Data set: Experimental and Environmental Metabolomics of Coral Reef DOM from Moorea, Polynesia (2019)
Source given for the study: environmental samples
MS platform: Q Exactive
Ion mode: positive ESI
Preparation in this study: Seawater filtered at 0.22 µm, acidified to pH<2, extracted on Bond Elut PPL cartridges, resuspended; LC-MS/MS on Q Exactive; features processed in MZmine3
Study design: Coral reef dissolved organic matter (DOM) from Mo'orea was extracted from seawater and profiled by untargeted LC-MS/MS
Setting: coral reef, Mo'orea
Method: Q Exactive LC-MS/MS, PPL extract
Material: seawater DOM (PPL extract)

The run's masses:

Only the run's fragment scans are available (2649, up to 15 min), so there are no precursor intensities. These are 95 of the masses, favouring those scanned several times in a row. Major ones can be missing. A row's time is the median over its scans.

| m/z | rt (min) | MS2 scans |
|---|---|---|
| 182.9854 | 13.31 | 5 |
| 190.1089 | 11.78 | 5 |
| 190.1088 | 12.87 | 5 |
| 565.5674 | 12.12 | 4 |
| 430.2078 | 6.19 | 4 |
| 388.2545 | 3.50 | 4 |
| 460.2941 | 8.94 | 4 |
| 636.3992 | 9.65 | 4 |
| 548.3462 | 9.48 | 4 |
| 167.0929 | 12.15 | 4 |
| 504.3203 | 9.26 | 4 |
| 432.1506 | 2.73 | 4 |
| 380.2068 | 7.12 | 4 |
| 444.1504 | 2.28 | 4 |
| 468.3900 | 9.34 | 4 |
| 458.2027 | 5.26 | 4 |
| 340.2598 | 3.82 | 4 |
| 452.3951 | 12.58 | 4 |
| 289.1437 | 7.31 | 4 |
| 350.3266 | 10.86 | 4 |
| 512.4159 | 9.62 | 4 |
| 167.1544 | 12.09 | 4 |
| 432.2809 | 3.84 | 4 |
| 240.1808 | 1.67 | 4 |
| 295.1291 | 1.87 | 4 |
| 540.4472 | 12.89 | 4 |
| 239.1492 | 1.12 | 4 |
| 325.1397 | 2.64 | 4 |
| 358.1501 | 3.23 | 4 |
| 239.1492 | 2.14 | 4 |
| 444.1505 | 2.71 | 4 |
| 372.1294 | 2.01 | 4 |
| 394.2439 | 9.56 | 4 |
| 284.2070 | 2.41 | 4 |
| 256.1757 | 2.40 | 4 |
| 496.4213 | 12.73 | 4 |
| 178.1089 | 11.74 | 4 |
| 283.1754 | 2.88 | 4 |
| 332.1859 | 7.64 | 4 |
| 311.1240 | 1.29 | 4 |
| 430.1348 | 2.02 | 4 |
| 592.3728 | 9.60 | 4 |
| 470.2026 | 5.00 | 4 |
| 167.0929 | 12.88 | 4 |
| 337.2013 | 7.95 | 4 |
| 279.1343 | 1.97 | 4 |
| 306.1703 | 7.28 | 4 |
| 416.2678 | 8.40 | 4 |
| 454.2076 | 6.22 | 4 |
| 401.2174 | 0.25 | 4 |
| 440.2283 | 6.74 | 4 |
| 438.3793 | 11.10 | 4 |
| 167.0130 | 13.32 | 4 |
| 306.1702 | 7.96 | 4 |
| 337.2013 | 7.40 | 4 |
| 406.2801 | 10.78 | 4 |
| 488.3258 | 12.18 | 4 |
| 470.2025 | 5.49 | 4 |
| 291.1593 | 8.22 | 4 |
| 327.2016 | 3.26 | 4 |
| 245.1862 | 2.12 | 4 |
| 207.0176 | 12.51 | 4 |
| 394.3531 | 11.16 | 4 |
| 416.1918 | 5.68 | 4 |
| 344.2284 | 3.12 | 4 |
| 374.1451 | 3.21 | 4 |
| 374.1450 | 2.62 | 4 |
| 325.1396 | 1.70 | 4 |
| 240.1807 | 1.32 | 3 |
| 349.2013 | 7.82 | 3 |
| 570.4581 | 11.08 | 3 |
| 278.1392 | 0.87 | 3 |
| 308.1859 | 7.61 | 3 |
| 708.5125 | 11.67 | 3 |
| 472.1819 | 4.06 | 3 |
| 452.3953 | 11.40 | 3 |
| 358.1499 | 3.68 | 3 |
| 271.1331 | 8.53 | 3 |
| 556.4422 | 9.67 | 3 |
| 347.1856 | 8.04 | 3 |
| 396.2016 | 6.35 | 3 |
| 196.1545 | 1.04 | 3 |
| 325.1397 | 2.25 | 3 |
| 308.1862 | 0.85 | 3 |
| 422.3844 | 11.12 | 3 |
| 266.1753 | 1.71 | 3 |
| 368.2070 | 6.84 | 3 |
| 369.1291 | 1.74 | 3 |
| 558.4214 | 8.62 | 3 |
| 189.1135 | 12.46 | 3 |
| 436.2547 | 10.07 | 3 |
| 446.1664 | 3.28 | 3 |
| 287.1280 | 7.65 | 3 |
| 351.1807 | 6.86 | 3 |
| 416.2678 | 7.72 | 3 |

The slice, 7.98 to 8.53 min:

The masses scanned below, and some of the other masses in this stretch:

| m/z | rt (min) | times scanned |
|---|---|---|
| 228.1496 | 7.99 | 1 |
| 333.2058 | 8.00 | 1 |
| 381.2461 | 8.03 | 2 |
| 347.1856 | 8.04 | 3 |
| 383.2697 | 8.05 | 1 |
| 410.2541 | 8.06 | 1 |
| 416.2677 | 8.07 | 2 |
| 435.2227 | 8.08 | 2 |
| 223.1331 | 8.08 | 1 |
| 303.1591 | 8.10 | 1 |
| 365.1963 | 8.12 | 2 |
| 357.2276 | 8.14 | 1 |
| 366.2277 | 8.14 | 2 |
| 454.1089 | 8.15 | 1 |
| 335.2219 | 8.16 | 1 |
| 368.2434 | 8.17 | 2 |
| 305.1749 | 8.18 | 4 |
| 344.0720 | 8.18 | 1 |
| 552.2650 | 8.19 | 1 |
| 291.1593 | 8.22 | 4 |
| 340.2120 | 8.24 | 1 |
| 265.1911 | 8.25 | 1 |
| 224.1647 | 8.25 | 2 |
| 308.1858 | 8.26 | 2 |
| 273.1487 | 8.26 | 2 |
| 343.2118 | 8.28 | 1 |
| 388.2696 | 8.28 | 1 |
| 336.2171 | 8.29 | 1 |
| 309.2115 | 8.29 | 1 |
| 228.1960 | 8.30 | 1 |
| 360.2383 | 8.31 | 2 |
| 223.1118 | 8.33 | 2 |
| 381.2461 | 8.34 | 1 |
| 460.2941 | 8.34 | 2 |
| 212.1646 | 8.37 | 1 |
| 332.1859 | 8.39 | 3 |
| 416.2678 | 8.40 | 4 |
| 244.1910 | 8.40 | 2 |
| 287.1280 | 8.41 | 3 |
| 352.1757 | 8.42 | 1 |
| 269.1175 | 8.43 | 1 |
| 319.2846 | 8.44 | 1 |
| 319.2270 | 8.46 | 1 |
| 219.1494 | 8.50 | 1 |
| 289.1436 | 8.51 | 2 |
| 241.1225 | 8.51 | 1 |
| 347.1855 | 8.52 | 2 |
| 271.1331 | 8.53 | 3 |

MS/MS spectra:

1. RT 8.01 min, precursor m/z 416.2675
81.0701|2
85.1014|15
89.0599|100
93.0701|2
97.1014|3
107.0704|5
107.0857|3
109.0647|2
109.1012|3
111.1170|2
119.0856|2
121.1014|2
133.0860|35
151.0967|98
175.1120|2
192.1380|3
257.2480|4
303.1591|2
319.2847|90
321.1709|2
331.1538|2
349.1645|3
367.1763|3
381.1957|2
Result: Tentatively 2-[2-(2-dodecoxyethoxy)ethoxy]ethyl hydrogen sulfate, CCCCCCCCCCCCOCCOCCOCCOS(=O)(=O)O or a related isomer (C18H38O7S, [M+NH4]+). Confidence 0.52. Class: Organic sulfuric acids and derivatives.
Candidates for C18H38O7S [M+NH4]+, with the chance of each:
- 47% 2-[2-(2-dodecoxyethoxy)ethoxy]ethyl hydrogen sulfate, CCCCCCCCCCCCOCCOCCOCCOS(=O)(=O)O
- 53% something else
Peaks:
- 319.2847: C18H39O4+
- 151.0967: C6H15O4+
- 133.0860: C6H13O3+
- 107.0704: C4H11O3+
- 89.0599: C4H9O2+
- 85.1014: C6H13+

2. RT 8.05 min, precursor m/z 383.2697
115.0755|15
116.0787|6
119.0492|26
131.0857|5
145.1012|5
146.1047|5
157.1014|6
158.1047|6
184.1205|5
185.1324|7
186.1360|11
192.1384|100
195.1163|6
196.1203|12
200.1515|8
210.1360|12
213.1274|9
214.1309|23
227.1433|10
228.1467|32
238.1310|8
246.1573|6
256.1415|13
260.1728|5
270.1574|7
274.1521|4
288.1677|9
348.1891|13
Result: Ion formula C24H35N2O2+; adduct and structure open. A better scan would help confirm this. Confidence 0.97.
Peaks:
- 227.1433: C16H19O+
- 213.1274: C15H17O+
- 210.1360: C11H18N2O2+•
- 196.1203: C10H16N2O2+•
- 195.1163: C15H15+
- 192.1384: C12H18NO+
- 185.1324: C14H17+
- 157.1014: C12H13+
- 145.1012: C11H13+
- 131.0857: C10H11+
- 119.0492: C8H7O+
- 115.0755: C6H11O2+

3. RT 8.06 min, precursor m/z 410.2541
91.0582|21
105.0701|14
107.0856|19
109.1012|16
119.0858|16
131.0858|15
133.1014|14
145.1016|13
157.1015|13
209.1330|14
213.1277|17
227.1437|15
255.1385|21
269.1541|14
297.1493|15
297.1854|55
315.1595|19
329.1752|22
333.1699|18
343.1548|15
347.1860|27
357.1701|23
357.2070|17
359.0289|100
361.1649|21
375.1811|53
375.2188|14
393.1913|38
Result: Ion C22H36NO6+, likely [M+NH4]+ of C22H32O6; structure open. Confidence 0.89.
Peaks:
- 357.2070: C22H29O4+
- 347.1860: C20H27O5+
- 333.1699: C19H25O5+
- 329.1752: C20H25O4+
- 315.1595: C19H23O4+
- 297.1854: C20H25O2+
- 297.1493: C19H21O3+
- 213.1277: C15H17O+
- 209.1330: C16H17+
- 157.1015: C12H13+
- 145.1016: C11H13+
- 133.1014: C10H13+
- 131.0858: C10H11+
- 119.0858: C9H11+
- 109.1012: C8H13+
- 107.0856: C8H11+
- 105.0701: C8H9+

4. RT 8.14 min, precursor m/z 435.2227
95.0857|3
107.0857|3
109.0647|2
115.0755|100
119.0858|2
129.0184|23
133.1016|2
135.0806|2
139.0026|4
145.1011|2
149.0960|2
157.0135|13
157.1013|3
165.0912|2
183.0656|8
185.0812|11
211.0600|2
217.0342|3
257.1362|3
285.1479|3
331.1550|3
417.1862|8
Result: Ion C20H35O10+, likely [M+H]+ of C20H34O10; structure open. Confidence 0.92. Class: Carboxylic acids and derivatives.
Peaks:
- 185.0812: C9H13O4+
- 183.0656: C9H11O4+
- 157.0135: C6H5O5+
- 129.0184: C5H5O4+
- 115.0755: C6H11O2+

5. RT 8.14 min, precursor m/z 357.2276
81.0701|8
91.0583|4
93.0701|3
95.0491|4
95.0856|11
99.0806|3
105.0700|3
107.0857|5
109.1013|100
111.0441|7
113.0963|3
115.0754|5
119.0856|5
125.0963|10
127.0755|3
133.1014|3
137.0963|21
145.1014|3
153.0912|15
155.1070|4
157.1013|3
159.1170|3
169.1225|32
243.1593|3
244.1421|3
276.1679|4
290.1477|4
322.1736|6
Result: Ion C19H33O6+, likely [M+H]+ of C19H32O6; structure open. Confidence 0.85.
Peaks:
- 169.1225: C10H17O2+
- 153.0912: C9H13O2+
- 137.0963: C9H13O+
- 125.0963: C8H13O+
- 119.0856: C9H11+
- 115.0754: C6H11O2+
- 111.0441: C6H7O2+
- 109.1013: C8H13+
- 107.0857: C8H11+
- 95.0856: C7H11+
- 81.0701: C6H9+

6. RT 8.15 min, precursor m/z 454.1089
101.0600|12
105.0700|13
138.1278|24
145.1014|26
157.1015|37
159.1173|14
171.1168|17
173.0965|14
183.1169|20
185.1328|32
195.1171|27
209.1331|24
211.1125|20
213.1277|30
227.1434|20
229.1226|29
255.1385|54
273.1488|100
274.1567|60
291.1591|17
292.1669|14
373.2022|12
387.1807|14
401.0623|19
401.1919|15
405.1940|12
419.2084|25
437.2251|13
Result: Fragments with one fitting formula: 171.1168 C13H15+, 159.1173 C12H15+, 157.1015 C12H13+, 145.1014 C11H13+, 138.1278 C9H16N+, 105.0700 C8H9+, 101.0600 C5H9O2+.

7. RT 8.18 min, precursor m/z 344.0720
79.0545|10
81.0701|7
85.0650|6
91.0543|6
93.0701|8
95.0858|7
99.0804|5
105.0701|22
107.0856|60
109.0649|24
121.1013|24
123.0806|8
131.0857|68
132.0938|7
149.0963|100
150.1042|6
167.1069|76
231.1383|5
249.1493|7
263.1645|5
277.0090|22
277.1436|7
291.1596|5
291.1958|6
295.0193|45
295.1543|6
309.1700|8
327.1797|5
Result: Fragments with one fitting formula: 131.0857 C10H11+, 123.0806 C8H11O+, 121.1013 C9H13+, 109.0649 C7H9O+, 107.0856 C8H11+, 105.0701 C8H9+, 99.0804 C6H11O+, 95.0858 C7H11+, 93.0701 C7H9+, 91.0543 C7H7+, 85.0650 C5H9O+, 81.0701 C6H9+, 79.0545 C6H7+. Ranked ion formulas (unconfirmed): C15H19ClNO4S+, score 0.10.

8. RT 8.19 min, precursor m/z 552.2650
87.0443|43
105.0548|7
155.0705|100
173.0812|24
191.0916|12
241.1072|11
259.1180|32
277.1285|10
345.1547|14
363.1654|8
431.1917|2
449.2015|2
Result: Likely CC(O)CC(=O)OC(C)CC(=O)OC(C)CC(=O)OC(C)CC(=O)OC(C)CC(=O)OC(C)CC(=O)O (C24H38O13, [M+NH4]+). Confidence 0.76. Class: Carboxylic acids and derivatives.
Candidates for C24H38O13 [M+NH4]+, with the chance of each:
- 76% CC(O)CC(=O)OC(C)CC(=O)OC(C)CC(=O)OC(C)CC(=O)OC(C)CC(=O)OC(C)CC(=O)O
- 24% something else
Peaks:
- 363.1654: C16H27O9+
- 345.1547: C16H25O8+
- 277.1285: C12H21O7+
- 259.1180: C12H19O6+
- 241.1072: C12H17O5+
- 191.0916: C8H15O5+
- 173.0812: C8H13O4+
- 155.0705: C8H11O3+
- 105.0548: C4H9O3+
- 87.0443: C4H7O2+

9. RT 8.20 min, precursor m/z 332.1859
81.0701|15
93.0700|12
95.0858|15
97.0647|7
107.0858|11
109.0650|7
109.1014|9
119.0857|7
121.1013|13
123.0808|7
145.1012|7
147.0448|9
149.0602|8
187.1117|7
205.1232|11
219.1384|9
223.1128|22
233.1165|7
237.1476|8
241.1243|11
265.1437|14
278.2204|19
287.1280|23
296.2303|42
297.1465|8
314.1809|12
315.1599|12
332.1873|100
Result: Ion C19H26NO4+, likely [M+NH4]+ of C19H22O4; structure open. Confidence 0.85.
Peaks:
- 332.1873: C19H26NO4+ (precursor)
- 315.1599: C19H23O4+
- 287.1280: C17H19O4+
- 265.1437: C15H21O4+
- 223.1128: C16H15O+
- 219.1384: C14H19O2+
- 205.1232: C13H17O2+
- 187.1117: C13H15O+
- 149.0602: C9H9O2+
- 147.0448: C9H7O2+
- 145.1012: C11H13+
- 123.0808: C8H11O+
- 121.1013: C9H13+
- 119.0857: C9H11+
- 109.1014: C8H13+
- 109.0650: C7H9O+
- 107.0858: C8H11+
- 97.0647: C6H9O+
- 95.0858: C7H11+
- 93.0700: C7H9+
- 81.0701: C6H9+

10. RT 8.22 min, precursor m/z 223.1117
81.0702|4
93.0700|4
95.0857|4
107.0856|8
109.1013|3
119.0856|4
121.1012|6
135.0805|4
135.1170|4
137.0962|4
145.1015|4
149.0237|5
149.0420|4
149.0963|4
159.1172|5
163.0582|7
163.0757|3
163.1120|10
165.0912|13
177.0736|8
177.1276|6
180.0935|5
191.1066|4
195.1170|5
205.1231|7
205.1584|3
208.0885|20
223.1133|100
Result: Ion formula C16H15O+; adduct and structure open. A better scan would help confirm this.

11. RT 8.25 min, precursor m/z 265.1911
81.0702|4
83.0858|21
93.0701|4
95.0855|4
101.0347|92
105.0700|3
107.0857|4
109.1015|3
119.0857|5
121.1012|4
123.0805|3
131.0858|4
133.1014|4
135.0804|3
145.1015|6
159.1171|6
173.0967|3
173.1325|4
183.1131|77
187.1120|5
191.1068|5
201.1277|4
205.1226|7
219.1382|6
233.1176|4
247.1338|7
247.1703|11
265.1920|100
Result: Ion formula C15H25N2O2+; adduct and structure open. Confidence 0.97.
Peaks:
- 265.1920: C15H25N2O2+ (precursor)
- 219.1382: C14H19O2+
- 205.1226: C13H17O2+
- 201.1277: C14H17O+
- 191.1068: C12H15O2+
- 187.1120: C13H15O+
- 183.1131: C9H15N2O2+
- 159.1171: C12H15+
- 145.1015: C11H13+
- 133.1014: C10H13+
- 131.0858: C10H11+
- 121.1012: C9H13+
- 119.0857: C9H11+
- 107.0857: C8H11+
- 101.0347: C3H5N2O2+
- 95.0855: C7H11+
- 83.0858: C6H11+
- 81.0702: C6H9+

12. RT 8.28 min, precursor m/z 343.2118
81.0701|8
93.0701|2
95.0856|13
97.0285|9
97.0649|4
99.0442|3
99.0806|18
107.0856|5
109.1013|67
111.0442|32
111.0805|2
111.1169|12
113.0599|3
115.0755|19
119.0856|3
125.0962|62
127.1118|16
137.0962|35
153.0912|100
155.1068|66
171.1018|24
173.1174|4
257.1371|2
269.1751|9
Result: Ion C18H31O6+, likely [M+H]+ of C18H30O6; structure open. Confidence 0.72.
Peaks:
- 269.1751: C15H25O4+
- 173.1174: C9H17O3+
- 171.1018: C9H15O3+
- 155.1068: C9H15O2+
- 153.0912: C9H13O2+
- 137.0962: C9H13O+
- 127.1118: C8H15O+
- 125.0962: C8H13O+
- 115.0755: C6H11O2+
- 111.1169: C8H15+
- 111.0442: C6H7O2+
- 109.1013: C8H13+
- 107.0856: C8H11+
- 99.0806: C6H11O+
- 97.0285: C5H5O2+
- 95.0856: C7H11+
- 81.0701: C6H9+

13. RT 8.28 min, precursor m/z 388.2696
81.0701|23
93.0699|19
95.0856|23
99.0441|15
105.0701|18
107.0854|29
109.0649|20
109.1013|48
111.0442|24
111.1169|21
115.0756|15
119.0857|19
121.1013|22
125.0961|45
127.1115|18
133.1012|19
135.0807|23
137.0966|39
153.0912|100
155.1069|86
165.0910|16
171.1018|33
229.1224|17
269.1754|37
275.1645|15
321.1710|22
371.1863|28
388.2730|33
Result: Ion C20H38NO6+, likely [M+NH4]+ of C20H34O6; structure open. Confidence 0.93.
Peaks:
- 388.2730: C20H38NO6+ (precursor)
- 275.1645: C17H23O3+
- 269.1754: C15H25O4+
- 171.1018: C9H15O3+
- 165.0910: C10H13O2+
- 155.1069: C9H15O2+
- 153.0912: C9H13O2+
- 137.0966: C9H13O+
- 135.0807: C9H11O+
- 133.1012: C10H13+
- 127.1115: C8H15O+
- 125.0961: C8H13O+
- 121.1013: C9H13+
- 119.0857: C9H11+
- 115.0756: C6H11O2+
- 111.1169: C8H15+
- 111.0442: C6H7O2+
- 109.1013: C8H13+
- 109.0649: C7H9O+
- 107.0854: C8H11+
- 105.0701: C8H9+
- 99.0441: C5H7O2+
- 95.0856: C7H11+
- 93.0699: C7H9+
- 81.0701: C6H9+

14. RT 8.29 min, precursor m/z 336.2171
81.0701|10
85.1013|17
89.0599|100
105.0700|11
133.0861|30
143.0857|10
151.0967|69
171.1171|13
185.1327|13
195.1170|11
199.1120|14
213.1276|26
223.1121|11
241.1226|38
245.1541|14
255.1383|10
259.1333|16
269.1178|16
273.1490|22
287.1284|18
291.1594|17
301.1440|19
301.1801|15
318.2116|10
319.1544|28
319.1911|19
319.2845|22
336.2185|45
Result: Ion C19H30NO4+, likely [M+NH4]+ of C19H26O4; structure open. Confidence 0.97.
Peaks:
- 336.2185: C19H30NO4+ (precursor)
- 319.1911: C19H27O4+
- 301.1801: C19H25O3+
- 291.1594: C17H23O4+
- 273.1490: C17H21O3+
- 259.1333: C16H19O3+
- 255.1383: C17H19O2+
- 245.1541: C16H21O2+
- 241.1226: C16H17O2+
- 223.1121: C16H15O+
- 185.1327: C14H17+
- 171.1171: C13H15+
- 151.0967: C6H15O4+
- 143.0857: C11H11+
- 105.0700: C8H9+
- 85.1013: C6H13+
- 81.0701: C6H9+

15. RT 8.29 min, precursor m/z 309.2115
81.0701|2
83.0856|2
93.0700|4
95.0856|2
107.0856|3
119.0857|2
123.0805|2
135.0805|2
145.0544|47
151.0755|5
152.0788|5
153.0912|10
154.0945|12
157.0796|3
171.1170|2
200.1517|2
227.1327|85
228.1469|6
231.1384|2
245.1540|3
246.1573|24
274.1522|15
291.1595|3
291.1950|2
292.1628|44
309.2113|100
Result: Tentative composition C16H29N4S+. Confidence 0.53.
Peaks:
- 309.2113: C16H29N4S+ (precursor)
- 227.1327: C10H19N4S+
- 145.0544: C4H9N4S+
- 93.0700: C7H9+

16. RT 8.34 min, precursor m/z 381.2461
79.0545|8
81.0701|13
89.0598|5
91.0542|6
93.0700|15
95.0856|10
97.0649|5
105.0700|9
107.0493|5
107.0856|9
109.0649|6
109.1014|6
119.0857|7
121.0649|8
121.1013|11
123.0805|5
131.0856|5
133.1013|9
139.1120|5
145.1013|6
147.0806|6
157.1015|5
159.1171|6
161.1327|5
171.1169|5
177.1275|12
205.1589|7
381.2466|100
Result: Ranked ion formulas (unconfirmed): C22H37O3S+, score 0.58. Under C22H37O3S+: fragment formulas: 205.1589 C14H21O+, 177.1275 C12H17O+, 171.1169 C13H15+, 161.1327 C12H17+, 159.1171 C12H15+, 157.1015 C12H13+, 147.0806 C10H11O+, 145.1013 C11H13+, 139.1120 C9H15O+, 133.1013 C10H13+, 131.0856 C10H11+, 123.0805 C8H11O+, 121.1013 C9H13+, 121.0649 C8H9O+, 119.0857 C9H11+, 109.1014 C8H13+, 109.0649 C7H9O+, 107.0856 C8H11+, 107.0493 C7H7O+, 105.0700 C8H9+, 97.0649 C6H9O+, 95.0856 C7H11+, 93.0700 C7H9+, 91.0542 C7H7+, 81.0701 C6H9+, 79.0545 C6H7+.

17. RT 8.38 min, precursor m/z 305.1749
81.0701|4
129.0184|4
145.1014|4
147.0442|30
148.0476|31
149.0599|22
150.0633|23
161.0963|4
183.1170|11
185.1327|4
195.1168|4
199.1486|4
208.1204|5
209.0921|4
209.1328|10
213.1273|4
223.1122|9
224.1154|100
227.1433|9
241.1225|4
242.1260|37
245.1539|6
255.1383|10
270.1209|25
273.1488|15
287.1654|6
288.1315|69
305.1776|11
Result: Ion formula C18H25O4+; adduct and structure open. A better scan would help confirm this. Much of the strong signal is not assigned to this ion.

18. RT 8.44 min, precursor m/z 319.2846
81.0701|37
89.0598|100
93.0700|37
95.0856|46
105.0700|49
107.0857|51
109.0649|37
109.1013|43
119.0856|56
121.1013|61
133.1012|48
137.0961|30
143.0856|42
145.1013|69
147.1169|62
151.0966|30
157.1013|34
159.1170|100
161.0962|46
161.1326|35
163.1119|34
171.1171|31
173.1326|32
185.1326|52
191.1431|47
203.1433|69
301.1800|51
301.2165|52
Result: Ion formula C18H39O4+; adduct and structure open. A better scan would help confirm this.

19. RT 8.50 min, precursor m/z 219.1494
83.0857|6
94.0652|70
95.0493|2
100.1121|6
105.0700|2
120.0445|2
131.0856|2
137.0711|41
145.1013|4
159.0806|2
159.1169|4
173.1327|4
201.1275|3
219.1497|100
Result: Likely 1-cyclohexyl-3-phenylurea, O=C(Nc1ccccc1)NC1CCCCC1 (C13H18N2O, [M+H]+). Confidence 0.77. Class: Benzene and substituted derivatives.
Candidates for C13H18N2O [M+H]+, with the chance of each:
- 77% 1-cyclohexyl-3-phenylurea, O=C(Nc1ccccc1)NC1CCCCC1
- 23% something else
Peaks:
- 219.1497: C13H19N2O+ (precursor)
- 159.1169: C12H15+
- 145.1013: C11H13+
- 137.0711: C7H9N2O+
- 100.1121: C6H14N+
- 94.0652: C6H8N+
- 83.0857: C6H11+

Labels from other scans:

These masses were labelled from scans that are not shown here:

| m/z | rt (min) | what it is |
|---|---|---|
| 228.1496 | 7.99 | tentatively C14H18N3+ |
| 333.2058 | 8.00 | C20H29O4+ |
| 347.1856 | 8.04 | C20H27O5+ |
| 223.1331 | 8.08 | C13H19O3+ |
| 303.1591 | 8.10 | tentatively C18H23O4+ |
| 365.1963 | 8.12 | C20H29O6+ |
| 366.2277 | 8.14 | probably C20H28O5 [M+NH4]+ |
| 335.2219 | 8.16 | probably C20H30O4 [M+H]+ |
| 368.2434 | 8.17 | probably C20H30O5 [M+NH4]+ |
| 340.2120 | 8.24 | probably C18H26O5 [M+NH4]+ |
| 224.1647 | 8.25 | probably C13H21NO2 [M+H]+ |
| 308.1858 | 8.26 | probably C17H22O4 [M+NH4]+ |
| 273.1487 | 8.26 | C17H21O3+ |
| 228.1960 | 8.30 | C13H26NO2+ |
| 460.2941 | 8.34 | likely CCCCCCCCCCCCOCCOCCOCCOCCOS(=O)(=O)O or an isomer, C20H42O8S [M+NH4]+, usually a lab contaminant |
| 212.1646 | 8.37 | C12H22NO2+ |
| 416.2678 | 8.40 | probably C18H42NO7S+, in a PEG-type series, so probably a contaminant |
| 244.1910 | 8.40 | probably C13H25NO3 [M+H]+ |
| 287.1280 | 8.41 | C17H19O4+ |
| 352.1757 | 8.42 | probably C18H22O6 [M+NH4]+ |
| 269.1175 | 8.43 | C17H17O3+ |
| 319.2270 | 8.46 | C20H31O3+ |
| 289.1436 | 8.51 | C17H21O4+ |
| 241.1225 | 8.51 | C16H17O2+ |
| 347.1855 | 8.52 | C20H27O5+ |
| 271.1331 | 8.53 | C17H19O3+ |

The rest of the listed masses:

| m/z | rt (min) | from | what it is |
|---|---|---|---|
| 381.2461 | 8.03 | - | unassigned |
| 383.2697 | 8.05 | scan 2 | probably C24H35N2O2+ |
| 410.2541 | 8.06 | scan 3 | probably C22H32O6 [M+NH4]+ |
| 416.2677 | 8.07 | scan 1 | tentatively 2-[2-(2-dodecoxyethoxy)ethoxy]ethyl hydrogen sulfate or an isomer, C18H38O7S [M+NH4]+, usually a lab contaminant |
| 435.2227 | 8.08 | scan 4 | probably C20H34O10 [M+H]+ |
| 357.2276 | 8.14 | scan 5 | probably C19H32O6 [M+H]+ |
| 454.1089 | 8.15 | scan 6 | unassigned |
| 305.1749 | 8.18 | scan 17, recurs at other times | probably C18H25O4+ (the spectrum may be mixed) (perhaps background, or a peak's tail) |
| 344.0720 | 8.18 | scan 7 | unassigned |
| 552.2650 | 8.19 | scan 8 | likely CC(O)CC(=O)OC(C)CC(=O)OC(C)CC(=O)OC(C)CC(=O)OC(C)CC(=O)OC(C)CC(=O)O, C24H38O13 [M+NH4]+, usually a lab contaminant |
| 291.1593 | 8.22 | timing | probably [M+H]+ of the molecule that gives 308.1858 (C17H22O4) |
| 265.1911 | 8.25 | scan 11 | C15H25N2O2+ |
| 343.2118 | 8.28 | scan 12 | probably C18H30O6 [M+H]+ |
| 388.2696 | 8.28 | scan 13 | probably C20H34O6 [M+NH4]+ |
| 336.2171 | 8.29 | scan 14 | probably C19H26O4 [M+NH4]+ |
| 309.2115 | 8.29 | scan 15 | tentatively C16H29N4S+ |
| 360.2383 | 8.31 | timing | probably [M+NH4]+ of the molecule that gives 343.2118 (C18H30O6) |
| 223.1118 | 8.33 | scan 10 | probably C16H15O+ |
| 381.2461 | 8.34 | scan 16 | unassigned |
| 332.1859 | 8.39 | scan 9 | probably C19H22O4 [M+NH4]+ |
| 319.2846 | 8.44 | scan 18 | probably C18H39O4+ |
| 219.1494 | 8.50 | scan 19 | likely 1-cyclohexyl-3-phenylurea, C13H18N2O [M+H]+ |

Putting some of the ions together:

- At 8.26 min, 2 masses probably come from one molecule, C17H22O4: 308.1858 [M+NH4]+ and 291.1593 [M+H]+.
- At 8.28 min, 2 masses probably come from one molecule, C18H30O6: 343.2118 [M+H]+ and 360.2383 [M+NH4]+.